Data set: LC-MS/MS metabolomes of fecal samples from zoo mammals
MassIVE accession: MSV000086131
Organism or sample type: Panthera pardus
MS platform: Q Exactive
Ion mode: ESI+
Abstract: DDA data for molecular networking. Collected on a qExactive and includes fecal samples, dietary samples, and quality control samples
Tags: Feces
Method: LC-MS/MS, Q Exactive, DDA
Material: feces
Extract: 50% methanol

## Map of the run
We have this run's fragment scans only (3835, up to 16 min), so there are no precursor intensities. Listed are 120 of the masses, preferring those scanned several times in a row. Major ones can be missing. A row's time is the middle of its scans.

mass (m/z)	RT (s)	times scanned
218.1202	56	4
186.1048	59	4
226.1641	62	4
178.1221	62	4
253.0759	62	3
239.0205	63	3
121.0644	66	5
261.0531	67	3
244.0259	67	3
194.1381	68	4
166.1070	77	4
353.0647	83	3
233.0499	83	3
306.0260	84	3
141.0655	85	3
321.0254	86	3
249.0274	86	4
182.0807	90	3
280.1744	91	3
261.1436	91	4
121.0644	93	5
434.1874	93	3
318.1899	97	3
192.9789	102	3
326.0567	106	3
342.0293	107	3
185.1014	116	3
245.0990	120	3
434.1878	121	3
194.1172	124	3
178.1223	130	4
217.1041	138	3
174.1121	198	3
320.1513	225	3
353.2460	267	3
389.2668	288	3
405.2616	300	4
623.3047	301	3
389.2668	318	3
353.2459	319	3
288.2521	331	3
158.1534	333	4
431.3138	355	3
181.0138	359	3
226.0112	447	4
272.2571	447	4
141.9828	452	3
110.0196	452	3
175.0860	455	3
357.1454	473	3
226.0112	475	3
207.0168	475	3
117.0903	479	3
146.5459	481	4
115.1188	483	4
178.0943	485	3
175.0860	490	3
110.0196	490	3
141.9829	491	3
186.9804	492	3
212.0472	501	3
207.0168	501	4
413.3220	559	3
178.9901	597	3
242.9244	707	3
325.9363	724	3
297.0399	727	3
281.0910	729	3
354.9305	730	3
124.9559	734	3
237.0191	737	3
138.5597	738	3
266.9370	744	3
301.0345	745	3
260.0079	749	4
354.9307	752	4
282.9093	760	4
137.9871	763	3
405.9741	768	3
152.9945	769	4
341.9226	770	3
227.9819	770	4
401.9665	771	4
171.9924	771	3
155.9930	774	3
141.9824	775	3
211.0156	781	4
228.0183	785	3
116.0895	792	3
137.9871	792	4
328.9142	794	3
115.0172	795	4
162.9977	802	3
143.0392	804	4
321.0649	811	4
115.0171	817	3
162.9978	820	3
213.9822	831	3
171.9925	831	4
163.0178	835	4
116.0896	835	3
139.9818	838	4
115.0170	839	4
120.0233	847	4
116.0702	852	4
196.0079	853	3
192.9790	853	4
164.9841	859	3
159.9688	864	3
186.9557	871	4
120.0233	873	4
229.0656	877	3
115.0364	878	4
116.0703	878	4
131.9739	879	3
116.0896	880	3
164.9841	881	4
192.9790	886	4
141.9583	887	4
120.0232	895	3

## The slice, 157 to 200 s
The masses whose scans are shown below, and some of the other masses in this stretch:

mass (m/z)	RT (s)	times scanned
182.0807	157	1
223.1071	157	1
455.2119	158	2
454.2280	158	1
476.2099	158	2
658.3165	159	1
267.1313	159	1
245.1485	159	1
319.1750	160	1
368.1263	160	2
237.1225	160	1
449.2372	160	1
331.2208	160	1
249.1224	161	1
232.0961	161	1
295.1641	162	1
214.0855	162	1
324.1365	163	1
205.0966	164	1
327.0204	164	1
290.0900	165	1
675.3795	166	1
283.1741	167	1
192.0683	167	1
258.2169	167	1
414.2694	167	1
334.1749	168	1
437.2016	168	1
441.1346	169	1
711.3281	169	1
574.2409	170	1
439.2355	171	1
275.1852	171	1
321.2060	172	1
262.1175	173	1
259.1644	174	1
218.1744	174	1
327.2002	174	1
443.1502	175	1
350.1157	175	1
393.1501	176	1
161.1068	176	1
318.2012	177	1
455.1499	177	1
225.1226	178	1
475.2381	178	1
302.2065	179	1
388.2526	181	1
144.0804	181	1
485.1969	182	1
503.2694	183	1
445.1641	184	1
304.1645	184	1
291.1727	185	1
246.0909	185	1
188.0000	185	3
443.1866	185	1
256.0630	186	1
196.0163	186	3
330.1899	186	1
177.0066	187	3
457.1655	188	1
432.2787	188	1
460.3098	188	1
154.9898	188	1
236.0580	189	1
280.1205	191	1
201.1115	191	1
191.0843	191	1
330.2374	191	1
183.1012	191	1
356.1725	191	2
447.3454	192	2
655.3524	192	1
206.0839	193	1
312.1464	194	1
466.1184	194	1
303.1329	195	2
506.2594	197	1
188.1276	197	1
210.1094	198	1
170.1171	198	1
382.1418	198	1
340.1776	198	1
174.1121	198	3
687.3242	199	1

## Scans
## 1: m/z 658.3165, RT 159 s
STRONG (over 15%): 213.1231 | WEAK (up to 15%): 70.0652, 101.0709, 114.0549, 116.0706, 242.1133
By mass alone: 116.0706 C5H10NO2+, 114.0549 C5H8NO2+, 101.0709 C4H9N2O+, 70.0652 C4H8N+.

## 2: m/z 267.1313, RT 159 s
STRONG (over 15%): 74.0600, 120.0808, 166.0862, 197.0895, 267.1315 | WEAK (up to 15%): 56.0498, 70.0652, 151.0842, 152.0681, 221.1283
By mass alone: 74.0600 C3H8NO+, 56.0498 C3H6N+.

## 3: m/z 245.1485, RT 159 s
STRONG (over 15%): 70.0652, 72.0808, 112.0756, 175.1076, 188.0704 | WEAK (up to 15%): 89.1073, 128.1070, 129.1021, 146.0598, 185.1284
[M+H]+ of C11H20N2O4; probably CCCC(=O)NCCCC(NC(C)=O)C(=O)O or a near isomer. Likely class: Carboxylic acids and derivatives.
Chance of each structure for C11H20N2O4 [M+H]+: CCCC(=O)NCCCC(NC(C)=O)C(=O)O (0.24); CCCC(=O)NC(CCCNC(C)=O)C(=O)O (in silico) (0.07); other (0.69)
Assigned peaks: m/z 185.1284 C9H17N2O2+ (loss of C2H4O2); m/z 175.1076 C7H15N2O3+ (loss of C4H6O); m/z 146.0598 C9H8NO+; m/z 129.1021 C6H13N2O+; m/z 128.1070 C7H14NO+; m/z 112.0756 C6H10NO+; m/z 89.1073 C4H13N2+; m/z 72.0808 C4H10N+; m/z 70.0652 C4H8N+

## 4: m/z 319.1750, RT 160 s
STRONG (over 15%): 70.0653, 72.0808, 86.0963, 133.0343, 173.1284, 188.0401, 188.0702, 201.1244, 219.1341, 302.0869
Ion formula probably C16H23N4O3+.
Assigned peaks: m/z 188.0702 C11H10NO2+; m/z 173.1284 C8H17N2O2+; m/z 86.0963 C5H12N+; m/z 72.0808 C4H10N+; m/z 70.0653 C4H8N+

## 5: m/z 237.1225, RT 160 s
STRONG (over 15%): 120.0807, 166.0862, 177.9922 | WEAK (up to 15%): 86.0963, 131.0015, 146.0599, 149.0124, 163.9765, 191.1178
Likely formula C12H16N2O3 ([M+H]+, ion C12H17N2O3+).
Chance of each structure for C12H16N2O3 [M+H]+: Ala-phe, CC(N)C(=O)NC(Cc1ccccc1)C(=O)O (0.29); other (0.71)
Assigned peaks: m/z 191.1178 C11H15N2O+ (loss of CH2O2); m/z 166.0862 C9H12NO2+ (loss of C3H5NO); m/z 146.0599 C9H8NO+ (loss of C3H9NO2); m/z 120.0807 C8H10N+; m/z 86.0963 C5H12N+

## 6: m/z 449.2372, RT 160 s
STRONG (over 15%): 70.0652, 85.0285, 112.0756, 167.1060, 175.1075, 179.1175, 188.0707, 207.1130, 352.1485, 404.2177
Ion formula probably C22H33N4O6+.
Assigned peaks: m/z 404.2177 C21H30N3O5+ (loss of CH3NO); m/z 207.1130 C11H15N2O2+; m/z 188.0707 C11H10NO2+; m/z 179.1175 C10H15N2O+; m/z 175.1075 C7H15N2O3+; m/z 167.1060 C10H15O2+; m/z 112.0756 C6H10NO+; m/z 85.0285 C4H5O2+; m/z 70.0652 C4H8N+

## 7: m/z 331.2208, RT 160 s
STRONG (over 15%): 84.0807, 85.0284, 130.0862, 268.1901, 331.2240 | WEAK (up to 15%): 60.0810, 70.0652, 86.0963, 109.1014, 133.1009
Ion formula probably C16H31N2O5+. This scan alone may not settle the call.
Chance of each structure for C16H30N2O5 [M+H]+: NCCCCC(NC(=O)CCCCCCCCC(=O)O)C(=O)O (in silico) (0.06); NC(CCCCNC(=O)CCCCCCCCC(=O)O)C(=O)O (in silico) (0.04); other (0.90)
Assigned peaks: m/z 331.2240 precursor; m/z 268.1901 C15H26NO3+ (loss of CH5NO2); m/z 133.1009 C10H13+; m/z 130.0862 C6H12NO2+; m/z 109.1014 C8H13+; m/z 86.0963 C5H12N+; m/z 85.0284 C4H5O2+; m/z 84.0807 C5H10N+; m/z 70.0652 C4H8N+; m/z 60.0810 C3H10N+

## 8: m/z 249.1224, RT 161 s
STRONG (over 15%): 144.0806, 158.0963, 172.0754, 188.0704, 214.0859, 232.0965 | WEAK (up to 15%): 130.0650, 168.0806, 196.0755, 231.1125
Likely formula C13H16N2O3 ([M+H]+, ion C13H17N2O3+).
Chance of each structure for C13H16N2O3 [M+H]+: 2-amino-3-[2-(2-hydroxyethyl)-1H-indol-3-yl]propanoic acid, NC(Cc1c(CCO)[nH]c2ccccc12)C(=O)O (0.19); NC(CC12OCCC1Nc1ccccc12)C(=O)O (0.03); NC(CC12CCOC1Nc1ccccc12)C(=O)O (0.03); other (0.75)
Assigned peaks: m/z 232.0965 C13H14NO3+ (loss of NH3); m/z 231.1125 C13H15N2O2+ (loss of H2O); m/z 214.0859 C13H12NO2+ (loss of H2O + NH3); m/z 196.0755 C13H10NO+ (loss of 2 H2O + NH3); m/z 188.0704 C11H10NO2+ (loss of C2H7NO); m/z 172.0754 C11H10NO+ (loss of C2H7NO2); m/z 168.0806 C12H10N+; m/z 158.0963 C11H12N+ (loss of C2H5NO3); m/z 144.0806 C10H10N+; m/z 130.0650 C9H8N+

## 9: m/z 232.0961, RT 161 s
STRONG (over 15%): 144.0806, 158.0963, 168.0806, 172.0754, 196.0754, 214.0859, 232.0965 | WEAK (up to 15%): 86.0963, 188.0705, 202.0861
Appears at about the same time as scan 8, and the two masses fit one molecule, C13H16N2O3, as [M+H]+ there and [M+H-NH3]+ here. The ion is then C13H14NO3+.
Assigned peaks: m/z 232.0965 precursor; m/z 214.0859 C13H12NO2+ (loss of H2O); m/z 202.0861 C12H12NO2+ (loss of CH2O); m/z 196.0754 C13H10NO+ (loss of 2 H2O); m/z 188.0705 C11H10NO2+ (loss of C2H4O); m/z 172.0754 C11H10NO+ (loss of C2H4O2); m/z 168.0806 C12H10N+ (loss of CH2O2 + H2O); m/z 158.0963 C11H12N+ (loss of C2H2O3); m/z 144.0806 C10H10N+ (loss of C3H4O3)

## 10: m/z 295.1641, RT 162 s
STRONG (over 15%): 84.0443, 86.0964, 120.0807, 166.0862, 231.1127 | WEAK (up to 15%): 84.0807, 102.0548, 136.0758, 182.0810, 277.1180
[M+H]+ of C15H22N2O4; a weak lead is H-Leu-Tyr-OH, CC(C)CC(N)C(=O)NC(Cc1ccc(O)cc1)C(=O)O or something close to it.
Assigned peaks: m/z 231.1127 C13H15N2O2+; m/z 182.0810 C9H12NO3+; m/z 166.0862 C9H12NO2+; m/z 136.0758 C8H10NO+; m/z 120.0807 C8H10N+; m/z 102.0548 C4H8NO2+; m/z 86.0964 C5H12N+; m/z 84.0807 C5H10N+; m/z 84.0443 C4H6NO+

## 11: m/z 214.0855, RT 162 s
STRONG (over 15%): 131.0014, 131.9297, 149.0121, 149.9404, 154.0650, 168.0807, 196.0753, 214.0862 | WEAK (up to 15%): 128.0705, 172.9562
The ion is C13H12NO2+. This scan alone may not settle the call.

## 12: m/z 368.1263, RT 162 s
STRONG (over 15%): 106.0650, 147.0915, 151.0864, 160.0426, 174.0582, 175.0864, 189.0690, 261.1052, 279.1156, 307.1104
[M+H]+ of C16H21N3O5S; a weak lead is CC1(C)SC(C(NC(=O)C(N)c2ccccc2)C(=O)O)NC1C(=O)O or something close to it. Likely class: Carboxylic acids and derivatives.
Assigned peaks: m/z 307.1104 C15H19N2O3S+ (loss of CH3NO2); m/z 279.1156 C14H19N2O2S+ (loss of C2H3NO3); m/z 261.1052 C14H17N2OS+; m/z 175.0864 C10H11N2O+; m/z 174.0582 C7H12NO2S+; m/z 160.0426 C6H10NO2S+; m/z 151.0864 C8H11N2O+; m/z 147.0915 C9H11N2+; m/z 106.0650 C7H8N+

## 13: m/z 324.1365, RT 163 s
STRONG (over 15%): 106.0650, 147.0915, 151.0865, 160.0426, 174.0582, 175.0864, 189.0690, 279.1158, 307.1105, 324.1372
[M+H]+ of C15H21N3O3S, probably CC1(C)SC(CNC(=O)C(N)c2ccccc2)NC1C(=O)O.
Chance of each structure for C15H21N3O3S [M+H]+: CC1(C)SC(CNC(=O)C(N)c2ccccc2)NC1C(=O)O (0.71); other (0.29)
Assigned peaks: m/z 324.1372 precursor; m/z 307.1105 C15H19N2O3S+ (loss of NH3); m/z 279.1158 C14H19N2O2S+ (loss of CH3NO); m/z 189.0690 C7H13N2O2S+; m/z 175.0864 C10H11N2O+; m/z 174.0582 C7H12NO2S+; m/z 160.0426 C6H10NO2S+; m/z 151.0865 C8H11N2O+; m/z 147.0915 C9H11N2+; m/z 106.0650 C7H8N+

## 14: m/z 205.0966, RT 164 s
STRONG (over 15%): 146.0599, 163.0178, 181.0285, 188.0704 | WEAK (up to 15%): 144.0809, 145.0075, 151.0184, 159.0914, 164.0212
[M+H]+ of C11H12N2O2, probably Tryptophan, NC(Cc1c[nH]c2ccccc12)C(=O)O. Likely class: Indoles and derivatives.
Chance of each structure for C11H12N2O2 [M+H]+: Tryptophan, NC(Cc1c[nH]c2ccccc12)C(=O)O (0.80); other (0.20)
Assigned peaks: m/z 188.0704 C11H10NO2+ (loss of NH3); m/z 159.0914 C10H11N2+ tryptophan immonium; m/z 146.0599 C9H8NO+ (loss of C2H5NO); m/z 144.0809 C10H10N+ (loss of CH3NO2)

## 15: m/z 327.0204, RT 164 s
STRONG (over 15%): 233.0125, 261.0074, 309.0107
Tentatively Hirudonucleodisulfide b, CSc1c(C(O)CO)sc2nc3[nH]c(=O)[nH]c(=O)c3nc12 (C11H10N4O4S2, [M+H]+).
Chance of each structure for C11H10N4O4S2 [M+H]+: Hirudonucleodisulfide b, CSc1c(C(O)CO)sc2nc3[nH]c(=O)[nH]c(=O)c3nc12 (0.68); other (0.32)
Assigned peaks: m/z 309.0107 C11H9N4O3S2+ (loss of H2O); m/z 233.0125 C9H5N4O2S+ (loss of C2H6O2S)

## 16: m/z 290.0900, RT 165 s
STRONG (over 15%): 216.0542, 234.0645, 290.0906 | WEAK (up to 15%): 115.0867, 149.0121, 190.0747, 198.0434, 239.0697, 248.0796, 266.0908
Reads as metal adduct ion.

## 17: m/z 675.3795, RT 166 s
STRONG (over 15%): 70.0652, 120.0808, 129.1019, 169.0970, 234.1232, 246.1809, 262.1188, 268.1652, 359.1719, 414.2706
Likely formula C32H50N8O8 ([M+H]+, ion C32H51N8O8+). Likely class: Carboxylic acids and derivatives.
Chance of each structure for C32H50N8O8 [M+H]+: CC(NC(=O)C1CCCN1C(=O)C(Cc1ccccc1)NC(=O)C(N)CC(N)=O)C(=O)NC(C(=O)NC(CCCCN)C(=O)O)C(C)C (in silico) (0.22); other (0.78)
Assigned peaks: m/z 414.2706 C19H36N5O5+; m/z 268.1652 C13H22N3O3+; m/z 262.1188 C13H16N3O3+; m/z 246.1809 C11H24N3O3+; m/z 234.1232 C12H16N3O2+; m/z 169.0970 C8H13N2O2+; m/z 129.1019 C6H13N2O+; m/z 120.0808 C8H10N+; m/z 70.0652 C4H8N+

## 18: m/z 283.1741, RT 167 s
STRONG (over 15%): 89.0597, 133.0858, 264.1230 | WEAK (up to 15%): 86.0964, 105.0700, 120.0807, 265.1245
C12H26O7, seen as [M+H]+; assigned to Hexaethylene glycol, OCCOCCOCCOCCOCCOCCO.
Chance of each structure for C12H26O7 [M+H]+: Hexaethylene glycol, OCCOCCOCCOCCOCCOCCO (0.90); other (0.10)
Assigned peaks: m/z 133.0858 C6H13O3+; m/z 105.0700 C8H9+; m/z 89.0597 C4H9O2+

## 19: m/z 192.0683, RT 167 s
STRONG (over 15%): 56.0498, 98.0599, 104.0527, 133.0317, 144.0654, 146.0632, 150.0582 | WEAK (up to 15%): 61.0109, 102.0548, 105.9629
Level 2: N-acetyl-dl-methionine | C7H13NO3S | [M+H]+ | CSCCC(NC(C)=O)C(=O)O Alternative with the same formula: CCCC(=O)NC(CS)C(=O)O.
Assigned peaks: m/z 150.0582 C5H12NO2S+ (loss of C2H2O); m/z 146.0632 C6H12NOS+ (loss of CH2O2); m/z 144.0654 C6H10NO3+ (loss of CH4S); m/z 133.0317 C5H9O2S+ (loss of C2H5NO); m/z 104.0527 C4H10NS+ (loss of C3H4O3); m/z 102.0548 C4H8NO2+ (loss of C3H6OS); m/z 98.0599 C5H8NO+ (loss of C2H6O2S); m/z 61.0109 C2H5S+; m/z 56.0498 C3H6N+

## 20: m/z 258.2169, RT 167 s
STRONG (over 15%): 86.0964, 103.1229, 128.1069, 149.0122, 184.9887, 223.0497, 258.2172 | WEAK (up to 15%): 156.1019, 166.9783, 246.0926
Likely formula C13H27N3O2 ([M+H]+, ion C13H28N3O2+). Likely class: Carboxylic acids and derivatives.
Chance of each structure for C13H27N3O2 [M+H]+: CC(=O)NC(CC(C)C)C(=O)NCCCCCN (in silico) (0.10); CCC(C)C(NC(C)=O)C(=O)NCCCCCN (in silico) (0.08); other (0.82)
Assigned peaks: m/z 258.2172 precursor; m/z 156.1019 C8H14NO2+; m/z 128.1069 C7H14NO+; m/z 103.1229 C5H15N2+; m/z 86.0964 C5H12N+

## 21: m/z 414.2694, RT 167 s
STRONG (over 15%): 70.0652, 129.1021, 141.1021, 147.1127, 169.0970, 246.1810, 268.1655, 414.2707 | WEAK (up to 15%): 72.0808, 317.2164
Likely formula C19H35N5O5 ([M+H]+, ion C19H36N5O5+).
Chance of each structure for C19H35N5O5 [M+H]+: CC(NC(=O)C1CCCN1)C(=O)NC(C(=O)NC(CCCCN)C(=O)O)C(C)C (in silico) (0.21); other (0.79)
Assigned peaks: m/z 414.2707 precursor; m/z 268.1655 C13H22N3O3+; m/z 246.1810 C11H24N3O3+; m/z 169.0970 C8H13N2O2+; m/z 147.1127 C6H15N2O2+; m/z 141.1021 C7H13N2O+; m/z 129.1021 C6H13N2O+; m/z 72.0808 C4H10N+; m/z 70.0652 C4H8N+

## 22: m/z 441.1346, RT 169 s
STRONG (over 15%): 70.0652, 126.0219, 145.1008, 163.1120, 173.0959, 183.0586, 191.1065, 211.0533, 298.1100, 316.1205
By mass alone: 163.1120 C11H15O+, 145.1008 C11H13+, 70.0652 C4H8N+. Formula candidates: C16H29N2O8S2+, score 0.10.

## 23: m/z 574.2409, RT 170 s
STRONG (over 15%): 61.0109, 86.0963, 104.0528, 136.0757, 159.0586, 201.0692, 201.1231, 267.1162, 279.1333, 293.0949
By mass alone: 136.0757 C8H10NO+, 86.0963 C5H12N+.

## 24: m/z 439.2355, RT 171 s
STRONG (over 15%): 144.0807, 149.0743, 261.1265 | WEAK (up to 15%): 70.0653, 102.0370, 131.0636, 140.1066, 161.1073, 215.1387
Formula candidates: C21H35N4O4S+, score 0.53. If right, neutral C21H34N4O4S, [M+H]+. Assuming C21H35N4O4S+: peaks explained: 215.1387 C10H19N2O3+, 161.1073 C10H13N2+, 149.0743 C5H13N2OS+, 144.0807 C10H10N+, 140.1066 C8H14NO+, 131.0636 C5H11N2S+, 102.0370 C4H8NS+, 70.0653 C4H8N+.

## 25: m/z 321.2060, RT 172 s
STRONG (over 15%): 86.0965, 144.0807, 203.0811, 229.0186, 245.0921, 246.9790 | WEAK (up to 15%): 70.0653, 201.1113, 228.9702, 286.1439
Tentatively Tryptamine, NCCc1c[nH]c2ccccc12 (C10H12N2, [2M+H]+). This ion alone may not settle the call.
Assigned peaks: m/z 144.0807 C10H10N+; m/z 86.0965 C5H12N+; m/z 70.0653 C4H8N+

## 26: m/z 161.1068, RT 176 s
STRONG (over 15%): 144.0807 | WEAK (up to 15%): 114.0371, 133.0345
Elutes with scan 25, and together they fit one molecule, C10H12N2, as [2M+H]+ there and [M+H]+ here. [M+H]+ of C10H12N2, probably Tryptamine, NCCc1c[nH]c2ccccc12.
Chance of each structure for C10H12N2 [M+H]+: Tryptamine, NCCc1c[nH]c2ccccc12 (0.73); other (0.27)
Assigned peaks: m/z 144.0807 C10H10N+ (loss of NH3)

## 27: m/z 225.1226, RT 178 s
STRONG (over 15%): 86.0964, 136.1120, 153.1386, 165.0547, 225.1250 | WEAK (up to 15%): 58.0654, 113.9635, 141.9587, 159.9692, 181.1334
Likely formula C11H16N2O3 ([M+H]+, ion C11H17N2O3+).
Assigned peaks: m/z 225.1250 precursor; m/z 181.1334 C10H17N2O+ (loss of CO2); m/z 165.0547 C9H9O3+ (loss of C2H8N2); m/z 153.1386 C9H17N2+ (loss of C2O3); m/z 136.1120 C9H14N+ (loss of C2H3NO3); m/z 86.0964 C5H12N+; m/z 58.0654 C3H8N+

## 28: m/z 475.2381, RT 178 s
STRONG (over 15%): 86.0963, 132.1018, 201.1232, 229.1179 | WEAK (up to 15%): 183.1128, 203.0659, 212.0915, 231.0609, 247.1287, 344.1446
Likely formula C20H34N4O9 ([M+H]+, ion C20H35N4O9+). Likely class: Polypeptides.
Assigned peaks: m/z 344.1446 C14H22N3O7+; m/z 247.1287 C10H19N2O5+; m/z 231.0609 C8H11N2O6+; m/z 229.1179 C10H17N2O4+; m/z 212.0915 C10H14NO4+; m/z 203.0659 C7H11N2O5+; m/z 201.1232 C9H17N2O3+; m/z 183.1128 C9H15N2O2+; m/z 132.1018 C6H14NO2+; m/z 86.0963 C5H12N+

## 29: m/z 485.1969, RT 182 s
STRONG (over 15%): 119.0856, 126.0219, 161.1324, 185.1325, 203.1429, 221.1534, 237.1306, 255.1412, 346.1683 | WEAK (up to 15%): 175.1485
By mass alone: 161.1324 C12H17+, 119.0856 C9H11+.

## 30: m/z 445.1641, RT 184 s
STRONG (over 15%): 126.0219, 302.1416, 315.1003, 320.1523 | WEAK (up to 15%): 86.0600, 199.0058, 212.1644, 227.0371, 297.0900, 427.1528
Likely formula C16H32N2O8S2 ([M+H]+, ion C16H33N2O8S2+).
Chance of each structure for C16H32N2O8S2 [M+H]+: O=C(CCCCCCCCCCC(=O)NCCS(=O)(=O)O)NCCS(=O)(=O)O (in silico) (0.20); other (0.80)
Assigned peaks: m/z 320.1523 C14H26NO5S+; m/z 315.1003 C13H19N2O5S+; m/z 302.1416 C14H24NO4S+; m/z 297.0900 C13H17N2O4S+; m/z 227.0371 C10H11O4S+; m/z 212.1644 C12H22NO2+; m/z 199.0058 C8H7O4S+; m/z 126.0219 C2H8NO3S+; m/z 86.0600 C4H8NO+

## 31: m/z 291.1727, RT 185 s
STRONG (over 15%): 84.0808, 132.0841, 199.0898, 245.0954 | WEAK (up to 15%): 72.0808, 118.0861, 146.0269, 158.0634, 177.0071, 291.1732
Likely formula C13H26N2O3S ([M+H]+, ion C13H27N2O3S+).
Assigned peaks: m/z 291.1732 precursor; m/z 158.0634 C7H12NOS+; m/z 146.0269 C5H8NO2S+; m/z 132.0841 C6H14NS+; m/z 118.0861 C5H12NO2+; m/z 84.0808 C5H10N+; m/z 72.0808 C4H10N+

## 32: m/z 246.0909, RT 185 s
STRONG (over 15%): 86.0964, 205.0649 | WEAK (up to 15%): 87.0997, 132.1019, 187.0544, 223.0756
By mass alone: 86.0964 C5H12N+. Formula candidates: C17H12NO+, score 0.90.

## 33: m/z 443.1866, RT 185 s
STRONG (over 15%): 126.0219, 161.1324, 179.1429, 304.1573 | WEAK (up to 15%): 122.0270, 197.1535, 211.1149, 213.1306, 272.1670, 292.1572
By mass alone: 161.1324 C12H17+. Formula candidates: C17H35N2O7S2+, score 0.08.

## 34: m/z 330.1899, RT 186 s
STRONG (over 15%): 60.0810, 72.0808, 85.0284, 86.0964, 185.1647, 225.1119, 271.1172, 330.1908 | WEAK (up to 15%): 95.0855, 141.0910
[M+H]+ of CAR 9:2;O2, C16H27NO6 (rule-based lipid annotation).
Assigned peaks: m/z 330.1908 precursor; m/z 271.1172 C13H19O6+ (loss of C3H9N); m/z 225.1119 C12H17O4+; m/z 141.0910 C8H13O2+; m/z 95.0855 C7H11+; m/z 86.0964 C5H12N+; m/z 85.0284 C4H5O2+; m/z 72.0808 C4H10N+; m/z 60.0810 C3H10N+

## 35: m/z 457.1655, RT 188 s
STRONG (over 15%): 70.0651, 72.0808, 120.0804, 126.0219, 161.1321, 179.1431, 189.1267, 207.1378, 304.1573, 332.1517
By mass alone: 161.1321 C12H17+, 120.0804 C8H10N+, 72.0808 C4H10N+, 70.0651 C4H8N+.

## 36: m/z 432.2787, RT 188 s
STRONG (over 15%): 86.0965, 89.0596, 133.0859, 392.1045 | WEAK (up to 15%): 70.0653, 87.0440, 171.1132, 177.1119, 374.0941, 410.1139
The ion is C18H42NO10+. Likely class: Organooxygen compounds.
Assigned peaks: m/z 177.1119 C8H17O4+; m/z 133.0859 C6H13O3+; m/z 89.0596 C4H9O2+; m/z 87.0440 C4H7O2+

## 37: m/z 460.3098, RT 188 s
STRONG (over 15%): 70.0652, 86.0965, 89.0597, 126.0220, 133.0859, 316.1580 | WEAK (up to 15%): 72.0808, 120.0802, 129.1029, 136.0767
Ion formula probably C20H46NO10+. Likely class: Organooxygen compounds.
Assigned peaks: m/z 133.0859 C6H13O3+; m/z 89.0597 C4H9O2+

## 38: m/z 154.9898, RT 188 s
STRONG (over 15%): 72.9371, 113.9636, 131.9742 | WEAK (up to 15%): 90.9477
Reads as inorganic or metal-containing ion.

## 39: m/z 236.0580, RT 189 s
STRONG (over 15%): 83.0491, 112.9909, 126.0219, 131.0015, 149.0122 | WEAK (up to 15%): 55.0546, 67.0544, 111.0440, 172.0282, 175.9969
Ion formula probably C8H14NO5S+.
Chance of each structure for C8H13NO5S [M+H]+: O=C(C=CC=CCO)NCCS(=O)(=O)O (in silico) (0.15); other (0.85)
Assigned peaks: m/z 172.0282 C3H10NO5S+ (loss of C5H4); m/z 126.0219 C2H8NO3S+; m/z 112.9909 CH5O4S+; m/z 111.0440 C6H7O2+; m/z 83.0491 C5H7O+; m/z 67.0544 C5H7+; m/z 55.0546 C4H7+

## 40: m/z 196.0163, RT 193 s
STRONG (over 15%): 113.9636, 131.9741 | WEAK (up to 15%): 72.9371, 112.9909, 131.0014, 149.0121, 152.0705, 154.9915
Reads as iron adduct ion (FeC6H10N3O+).

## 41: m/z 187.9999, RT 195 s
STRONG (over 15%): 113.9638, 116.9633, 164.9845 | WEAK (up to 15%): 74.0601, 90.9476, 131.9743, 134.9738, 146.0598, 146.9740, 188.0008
Reads as inorganic or metal-containing ion.

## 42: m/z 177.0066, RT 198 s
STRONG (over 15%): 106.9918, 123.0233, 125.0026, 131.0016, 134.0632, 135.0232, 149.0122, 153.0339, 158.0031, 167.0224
Reads as calcium adduct ion (CaC5H8NO2Na+).

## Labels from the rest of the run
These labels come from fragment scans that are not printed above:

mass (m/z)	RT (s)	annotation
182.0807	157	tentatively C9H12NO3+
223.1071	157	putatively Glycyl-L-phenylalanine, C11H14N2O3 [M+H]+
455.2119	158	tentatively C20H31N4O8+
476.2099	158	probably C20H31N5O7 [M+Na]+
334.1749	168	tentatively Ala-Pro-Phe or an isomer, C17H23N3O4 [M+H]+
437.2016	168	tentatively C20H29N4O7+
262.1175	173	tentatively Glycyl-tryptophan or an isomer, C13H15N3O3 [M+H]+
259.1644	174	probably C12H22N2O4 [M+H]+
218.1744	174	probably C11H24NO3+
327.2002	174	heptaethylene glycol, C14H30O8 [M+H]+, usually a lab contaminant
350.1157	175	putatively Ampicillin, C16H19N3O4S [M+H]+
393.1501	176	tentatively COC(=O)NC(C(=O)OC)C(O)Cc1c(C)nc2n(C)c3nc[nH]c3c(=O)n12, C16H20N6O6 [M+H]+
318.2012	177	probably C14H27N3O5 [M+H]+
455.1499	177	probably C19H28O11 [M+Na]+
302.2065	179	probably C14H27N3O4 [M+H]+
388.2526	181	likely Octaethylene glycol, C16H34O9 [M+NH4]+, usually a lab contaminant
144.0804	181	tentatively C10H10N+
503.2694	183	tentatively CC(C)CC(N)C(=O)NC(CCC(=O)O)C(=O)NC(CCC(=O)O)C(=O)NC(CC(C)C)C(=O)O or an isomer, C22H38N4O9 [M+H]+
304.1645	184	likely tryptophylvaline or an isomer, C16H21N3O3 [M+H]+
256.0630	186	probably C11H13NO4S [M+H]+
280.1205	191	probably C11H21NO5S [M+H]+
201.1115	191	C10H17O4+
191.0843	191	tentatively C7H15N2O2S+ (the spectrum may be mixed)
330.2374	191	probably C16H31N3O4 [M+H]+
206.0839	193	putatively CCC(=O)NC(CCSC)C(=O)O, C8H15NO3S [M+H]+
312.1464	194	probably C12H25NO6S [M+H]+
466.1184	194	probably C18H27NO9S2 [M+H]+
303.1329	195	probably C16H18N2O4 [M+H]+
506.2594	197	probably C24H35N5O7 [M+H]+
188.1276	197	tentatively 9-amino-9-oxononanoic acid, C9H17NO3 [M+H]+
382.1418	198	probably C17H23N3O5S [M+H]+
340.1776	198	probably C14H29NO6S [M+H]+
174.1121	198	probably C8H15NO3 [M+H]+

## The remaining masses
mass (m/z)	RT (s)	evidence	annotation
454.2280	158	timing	probably [M+H]+ of the molecule that gives 476.2099 (C20H31N5O7)
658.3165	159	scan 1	unlabelled
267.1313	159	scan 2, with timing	probably [M+Na]+ of the molecule that gives 245.1485 (likely CCCC(=O)NCCCC(NC(C)=O)C(=O)O or an isomer)
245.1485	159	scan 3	likely CCCC(=O)NCCCC(NC(C)=O)C(=O)O or an isomer, C11H20N2O4 [M+H]+
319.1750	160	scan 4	tentatively C16H23N4O3+
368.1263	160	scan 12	tentatively CC1(C)SC(C(NC(=O)C(N)c2ccccc2)C(=O)O)NC1C(=O)O or an isomer, C16H21N3O5S [M+H]+
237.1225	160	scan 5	probably C12H16N2O3 [M+H]+
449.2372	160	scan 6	tentatively C22H33N4O6+
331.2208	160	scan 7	tentatively C16H31N2O5+
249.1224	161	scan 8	probably C13H16N2O3 [M+H]+
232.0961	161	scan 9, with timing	probably [M+H-NH3]+ of the molecule that gives 249.1224 (C13H16N2O3)
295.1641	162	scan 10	tentatively H-Leu-Tyr-OH or an isomer, C15H22N2O4 [M+H]+
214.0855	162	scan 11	probably C13H12NO2+
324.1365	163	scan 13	likely CC1(C)SC(CNC(=O)C(N)c2ccccc2)NC1C(=O)O, C15H21N3O3S [M+H]+
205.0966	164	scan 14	likely Tryptophan, C11H12N2O2 [M+H]+
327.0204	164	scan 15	tentatively Hirudonucleodisulfide b, C11H10N4O4S2 [M+H]+
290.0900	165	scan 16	probably a metal adduct ion
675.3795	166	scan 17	probably C32H50N8O8 [M+H]+
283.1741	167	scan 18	Hexaethylene glycol, C12H26O7 [M+H]+, usually a lab contaminant
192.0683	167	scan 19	putatively N-acetyl-dl-methionine or an isomer, C7H13NO3S [M+H]+
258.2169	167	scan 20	probably C13H27N3O2 [M+H]+
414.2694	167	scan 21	probably C19H35N5O5 [M+H]+
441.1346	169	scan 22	unlabelled
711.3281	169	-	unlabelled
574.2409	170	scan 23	unlabelled
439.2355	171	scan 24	unlabelled
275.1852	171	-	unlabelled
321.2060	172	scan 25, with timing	probably [2M+H]+ of the molecule that gives 161.1068 (likely Tryptamine)
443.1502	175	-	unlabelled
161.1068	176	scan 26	likely Tryptamine, C10H12N2 [M+H]+
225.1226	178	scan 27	probably C11H16N2O3 [M+H]+
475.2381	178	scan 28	probably C20H34N4O9 [M+H]+
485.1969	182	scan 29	unlabelled
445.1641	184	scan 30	probably C16H32N2O8S2 [M+H]+
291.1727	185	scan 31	probably C13H26N2O3S [M+H]+
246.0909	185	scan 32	unlabelled
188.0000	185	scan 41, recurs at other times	probably an inorganic or metal-containing ion (perhaps background, or a peak's tail)
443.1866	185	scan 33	unlabelled
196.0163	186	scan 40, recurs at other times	probably an iron adduct ion (perhaps background, or a peak's tail)
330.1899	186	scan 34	CAR 9:2;O2, C16H27NO6 [M+H]+
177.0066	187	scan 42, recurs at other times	probably a calcium adduct ion (perhaps background, or a peak's tail)
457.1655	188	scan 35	unlabelled
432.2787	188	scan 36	C18H42NO10+
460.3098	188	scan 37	tentatively C20H46NO10+
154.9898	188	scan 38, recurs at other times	probably an inorganic or metal-containing ion (perhaps background, or a peak's tail)
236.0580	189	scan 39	tentatively C8H14NO5S+
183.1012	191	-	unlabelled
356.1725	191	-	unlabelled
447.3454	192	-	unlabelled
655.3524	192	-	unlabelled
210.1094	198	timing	probably [M+Na]+ of the molecule that gives 188.1276 (tentatively 9-amino-9-oxononanoic acid)
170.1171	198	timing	probably [M+H-H2O]+ of the molecule that gives 188.1276 (tentatively 9-amino-9-oxononanoic acid)
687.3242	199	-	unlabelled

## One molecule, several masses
- At 158 s, 2 masses probably come from one molecule, C20H31N5O7: 476.2099 [M+Na]+ and 454.2280 [M+H]+.
- At 159 s, 2 masses probably come from one molecule, likely CCCC(=O)NCCCC(NC(C)=O)C(=O)O or an isomer (C11H20N2O4): 245.1485 [M+H]+ and 267.1313 [M+Na]+.
- At 161 s, 2 masses probably come from one molecule, C13H16N2O3: 249.1224 [M+H]+ and 232.0961 [M+H-NH3]+.
- At 176 s, 2 masses probably come from one molecule, likely Tryptamine (C10H12N2): 161.1068 [M+H]+ and 321.2060 [2M+H]+.
- At 197 s, 3 masses probably come from one molecule, tentatively 9-amino-9-oxononanoic acid (C9H17NO3): 188.1276 [M+H]+, 210.1094 [M+Na]+ and 170.1171 [M+H-H2O]+.